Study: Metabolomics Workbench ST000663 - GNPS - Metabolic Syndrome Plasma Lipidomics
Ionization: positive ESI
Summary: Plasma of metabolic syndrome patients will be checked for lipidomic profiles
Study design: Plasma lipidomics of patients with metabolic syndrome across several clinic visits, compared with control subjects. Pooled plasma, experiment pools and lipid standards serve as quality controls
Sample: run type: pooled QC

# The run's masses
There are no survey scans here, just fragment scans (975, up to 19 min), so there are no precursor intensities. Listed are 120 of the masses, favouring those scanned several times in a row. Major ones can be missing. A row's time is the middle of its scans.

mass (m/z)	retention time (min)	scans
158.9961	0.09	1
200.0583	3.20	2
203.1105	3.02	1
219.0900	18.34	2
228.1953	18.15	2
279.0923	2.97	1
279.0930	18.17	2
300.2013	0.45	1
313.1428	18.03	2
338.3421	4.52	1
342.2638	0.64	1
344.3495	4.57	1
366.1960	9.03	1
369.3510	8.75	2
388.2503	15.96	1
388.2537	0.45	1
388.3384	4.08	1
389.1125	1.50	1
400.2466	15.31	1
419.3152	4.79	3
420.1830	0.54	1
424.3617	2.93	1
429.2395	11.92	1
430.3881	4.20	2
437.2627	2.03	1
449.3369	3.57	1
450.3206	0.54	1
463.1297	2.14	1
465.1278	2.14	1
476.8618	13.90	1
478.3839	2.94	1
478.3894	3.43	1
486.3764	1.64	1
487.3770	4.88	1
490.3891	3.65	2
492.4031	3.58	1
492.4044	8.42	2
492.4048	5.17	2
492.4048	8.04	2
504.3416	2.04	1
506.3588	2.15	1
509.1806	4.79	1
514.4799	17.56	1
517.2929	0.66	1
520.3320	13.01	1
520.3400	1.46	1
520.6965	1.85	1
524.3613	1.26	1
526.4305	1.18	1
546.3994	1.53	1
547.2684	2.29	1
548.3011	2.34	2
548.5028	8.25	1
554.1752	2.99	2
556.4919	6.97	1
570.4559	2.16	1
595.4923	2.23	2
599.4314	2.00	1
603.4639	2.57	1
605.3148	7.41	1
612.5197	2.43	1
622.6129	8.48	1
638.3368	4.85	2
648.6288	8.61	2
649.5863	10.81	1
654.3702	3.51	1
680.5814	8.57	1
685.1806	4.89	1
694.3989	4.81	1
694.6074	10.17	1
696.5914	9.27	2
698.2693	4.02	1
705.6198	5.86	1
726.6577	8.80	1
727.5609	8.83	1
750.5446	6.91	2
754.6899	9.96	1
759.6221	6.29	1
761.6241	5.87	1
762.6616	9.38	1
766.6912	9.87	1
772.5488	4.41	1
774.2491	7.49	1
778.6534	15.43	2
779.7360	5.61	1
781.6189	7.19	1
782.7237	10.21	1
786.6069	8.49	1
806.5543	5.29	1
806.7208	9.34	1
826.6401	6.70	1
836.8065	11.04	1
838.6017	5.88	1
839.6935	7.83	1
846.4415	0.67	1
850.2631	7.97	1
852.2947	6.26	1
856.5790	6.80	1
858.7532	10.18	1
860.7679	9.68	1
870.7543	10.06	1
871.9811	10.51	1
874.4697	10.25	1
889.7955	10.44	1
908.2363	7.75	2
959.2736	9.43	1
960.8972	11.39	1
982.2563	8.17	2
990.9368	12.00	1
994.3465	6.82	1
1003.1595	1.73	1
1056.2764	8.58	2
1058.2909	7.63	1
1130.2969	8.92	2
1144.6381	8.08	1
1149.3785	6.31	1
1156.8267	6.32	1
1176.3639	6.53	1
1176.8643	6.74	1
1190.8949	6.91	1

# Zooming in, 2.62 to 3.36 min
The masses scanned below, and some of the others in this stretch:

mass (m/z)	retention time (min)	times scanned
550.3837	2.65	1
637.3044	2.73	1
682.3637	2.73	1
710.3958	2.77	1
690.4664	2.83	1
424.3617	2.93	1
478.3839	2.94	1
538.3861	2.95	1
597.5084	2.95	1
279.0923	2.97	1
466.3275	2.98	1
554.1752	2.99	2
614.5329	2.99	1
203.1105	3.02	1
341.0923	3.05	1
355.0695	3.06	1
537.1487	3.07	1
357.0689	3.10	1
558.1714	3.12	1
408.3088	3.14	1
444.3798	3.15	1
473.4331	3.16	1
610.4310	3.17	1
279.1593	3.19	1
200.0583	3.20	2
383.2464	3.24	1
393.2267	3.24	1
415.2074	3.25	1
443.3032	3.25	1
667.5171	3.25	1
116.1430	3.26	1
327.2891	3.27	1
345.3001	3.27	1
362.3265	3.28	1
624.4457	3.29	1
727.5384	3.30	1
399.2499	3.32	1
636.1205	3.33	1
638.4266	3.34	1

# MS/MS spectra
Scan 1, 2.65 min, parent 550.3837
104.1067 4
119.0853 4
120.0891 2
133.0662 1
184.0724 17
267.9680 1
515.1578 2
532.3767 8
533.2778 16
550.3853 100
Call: LPC 20:1, C28H56NO7P, [M+H]+; lysophosphatidylcholine by its class-specific fragments.
Peaks:
- 104.1067 C5H14NO+
- 119.0853 C9H11+
- 184.0724 C5H15NO4P+
- 532.3767 C28H55NO6P+ loss of H2O
- 550.3853 C28H57NO7P+ precursor

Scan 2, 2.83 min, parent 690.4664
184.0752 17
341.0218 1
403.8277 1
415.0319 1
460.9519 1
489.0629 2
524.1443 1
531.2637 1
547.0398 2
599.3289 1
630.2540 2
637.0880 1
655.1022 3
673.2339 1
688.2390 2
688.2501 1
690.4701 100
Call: Tentatively the lipid PC 28:2;O (C36H68NO9P, [M+H]+). A better scan would help confirm this. Estimated probability 0.59.
Peaks:
- 184.0752 C12H10NO+
- 690.4701 C36H69NO9P+ precursor

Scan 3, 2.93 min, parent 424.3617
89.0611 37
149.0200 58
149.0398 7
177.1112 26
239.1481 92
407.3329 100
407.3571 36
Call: The ion is C22H50NO6+. A better scan would help confirm this.

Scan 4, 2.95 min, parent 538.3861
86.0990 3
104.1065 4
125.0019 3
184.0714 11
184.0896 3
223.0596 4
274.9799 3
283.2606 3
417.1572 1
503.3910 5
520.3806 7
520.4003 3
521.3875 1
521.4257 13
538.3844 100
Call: The ion is C27H57NO7P+. A better scan would help confirm this.

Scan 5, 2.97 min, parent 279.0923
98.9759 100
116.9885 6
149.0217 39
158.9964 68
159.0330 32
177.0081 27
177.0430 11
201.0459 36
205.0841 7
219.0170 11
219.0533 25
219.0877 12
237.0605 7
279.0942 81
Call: The ion is C18H16OP+. Some main peaks are unassigned, so the spectrum may be mixed.

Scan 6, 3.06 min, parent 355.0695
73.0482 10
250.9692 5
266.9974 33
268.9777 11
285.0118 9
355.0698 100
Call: Likely siloxane background ion. Estimated probability 0.95.

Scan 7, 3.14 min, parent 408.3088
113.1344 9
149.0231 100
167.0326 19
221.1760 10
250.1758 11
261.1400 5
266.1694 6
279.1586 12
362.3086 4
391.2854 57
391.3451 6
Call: Likely formula C24H38O4 ([M+NH4]+, ion C24H42NO4+). Estimated probability 0.87. Class: Benzene and substituted derivatives.
Peaks:
- 149.0231 C8H5O3+
- 221.1760 C11H25O4+
- 279.1586 C16H23O4+
- 391.2854 C24H39O4+ loss of NH3

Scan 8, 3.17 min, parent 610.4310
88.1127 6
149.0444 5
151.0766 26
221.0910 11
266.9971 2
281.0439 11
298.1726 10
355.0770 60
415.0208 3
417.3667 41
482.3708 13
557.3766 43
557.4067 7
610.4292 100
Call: The ion is C34H60NO8+. A better scan would help confirm this.

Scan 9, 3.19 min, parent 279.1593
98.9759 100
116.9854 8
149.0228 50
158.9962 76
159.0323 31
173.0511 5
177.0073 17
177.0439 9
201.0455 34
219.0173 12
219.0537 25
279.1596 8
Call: Likely calcium adduct ion: CaC10H27N2O4+. Estimated probability 0.73.

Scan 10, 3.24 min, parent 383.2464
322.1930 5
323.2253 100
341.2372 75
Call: Mass differences fit C2H2O to 341.2372, C2H4O2 to 323.2253.

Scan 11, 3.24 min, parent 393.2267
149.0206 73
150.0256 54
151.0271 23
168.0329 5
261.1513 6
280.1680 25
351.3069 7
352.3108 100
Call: Likely formula C22H32O6 ([M+H]+, ion C22H33O6+). Some main peaks are unassigned, so the spectrum may be mixed.

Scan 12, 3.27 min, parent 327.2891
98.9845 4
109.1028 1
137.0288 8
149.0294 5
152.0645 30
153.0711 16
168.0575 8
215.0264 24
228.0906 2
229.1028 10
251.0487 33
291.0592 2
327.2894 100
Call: Ion formula probably C20H39O3+. A better scan would help confirm this.

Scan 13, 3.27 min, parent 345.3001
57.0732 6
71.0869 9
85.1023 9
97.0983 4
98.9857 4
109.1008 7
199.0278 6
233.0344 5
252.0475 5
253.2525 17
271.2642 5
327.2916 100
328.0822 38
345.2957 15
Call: Tentatively the lipid MG 17:0 (C20H40O4, [M+H]+). A better scan would help confirm this. Estimated probability 0.53.
Peaks:
- 85.1023 C6H13+
- 109.1008 C8H13+
- 253.2525 C17H33O+ loss of C3H8O3
- 271.2642 C17H35O2+ loss of C3H6O2
- 327.2916 C20H39O3+ loss of H2O

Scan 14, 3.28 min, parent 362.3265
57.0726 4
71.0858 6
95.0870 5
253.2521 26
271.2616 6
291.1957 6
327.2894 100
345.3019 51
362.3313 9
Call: Appears at about the same time as scan 13, and together they fit one molecule, C20H40O4, as [M+H]+ there and [M+NH4]+ here. Likely the lipid MG 17:0 (C20H40O4, [M+NH4]+). Estimated probability 0.83.
Peaks:
- 71.0858 C5H11+
- 253.2521 C17H33O+
- 271.2616 C17H35O2+ loss of C3H9NO2
- 327.2894 C20H39O3+ loss of H2O + NH3
- 345.3019 C20H41O4+ loss of NH3

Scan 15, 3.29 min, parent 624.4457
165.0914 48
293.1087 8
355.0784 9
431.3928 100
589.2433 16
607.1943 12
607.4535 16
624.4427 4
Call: Ion formula probably C35H62NO8+. A better scan would help confirm this.

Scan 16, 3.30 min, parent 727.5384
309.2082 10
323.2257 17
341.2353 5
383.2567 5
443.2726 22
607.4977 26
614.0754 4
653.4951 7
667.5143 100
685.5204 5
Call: Formula candidates: C40H76N2O7P+ 0.19.

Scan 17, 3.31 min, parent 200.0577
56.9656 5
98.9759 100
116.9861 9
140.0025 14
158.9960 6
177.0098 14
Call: Likely calcium adduct ion: CaC7H14NO3+. Estimated probability 0.58.

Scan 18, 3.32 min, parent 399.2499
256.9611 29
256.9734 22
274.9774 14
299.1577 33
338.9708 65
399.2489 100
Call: Ion formula probably C18H40O7P+. Some main peaks are unassigned, so the spectrum may be mixed.

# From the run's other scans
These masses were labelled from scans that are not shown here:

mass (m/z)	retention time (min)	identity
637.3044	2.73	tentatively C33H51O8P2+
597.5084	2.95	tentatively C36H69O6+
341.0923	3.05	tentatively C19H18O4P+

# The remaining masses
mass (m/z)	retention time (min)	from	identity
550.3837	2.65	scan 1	LPC 20:1, C28H56NO7P [M+H]+
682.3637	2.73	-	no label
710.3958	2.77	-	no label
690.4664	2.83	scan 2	tentatively PC 28:2;O, C36H68NO9P [M+H]+
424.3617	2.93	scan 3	probably C22H50NO6+
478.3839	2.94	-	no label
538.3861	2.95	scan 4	probably C27H57NO7P+
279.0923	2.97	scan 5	probably C18H16OP+ (the spectrum may be mixed)
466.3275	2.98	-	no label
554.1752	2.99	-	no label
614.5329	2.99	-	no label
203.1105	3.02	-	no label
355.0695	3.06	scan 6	probably a siloxane background ion
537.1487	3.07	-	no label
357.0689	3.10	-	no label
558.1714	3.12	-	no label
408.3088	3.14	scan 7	probably C24H38O4 [M+NH4]+
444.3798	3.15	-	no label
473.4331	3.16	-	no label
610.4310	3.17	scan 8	probably C34H60NO8+
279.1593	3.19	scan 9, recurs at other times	probably a calcium adduct ion (perhaps background, or a peak's tail)
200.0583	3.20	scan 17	probably a calcium adduct ion
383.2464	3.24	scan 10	no label
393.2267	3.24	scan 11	probably C22H32O6 [M+H]+ (the spectrum may be mixed)
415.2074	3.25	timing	probably [M+Na]+ of the molecule that gives 393.2267 (C22H32O6)
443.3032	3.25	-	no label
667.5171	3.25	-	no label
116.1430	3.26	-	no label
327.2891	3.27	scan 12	tentatively C20H39O3+
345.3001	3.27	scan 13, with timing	probably [M+H]+ of the molecule that gives 362.3265 (likely MG 17:0)
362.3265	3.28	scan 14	likely MG 17:0, C20H40O4 [M+NH4]+
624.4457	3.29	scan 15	tentatively C35H62NO8+
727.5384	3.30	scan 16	no label
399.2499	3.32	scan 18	tentatively C18H40O7P+ (the spectrum may be mixed)
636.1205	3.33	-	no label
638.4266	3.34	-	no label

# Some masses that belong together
- At 3.24 min, 2 masses probably come from one molecule, C22H32O6: 393.2267 [M+H]+ and 415.2074 [M+Na]+.
- At 3.28 min, 2 masses probably come from one molecule, likely MG 17:0 (C20H40O4): 362.3265 [M+NH4]+ and 345.3001 [M+H]+.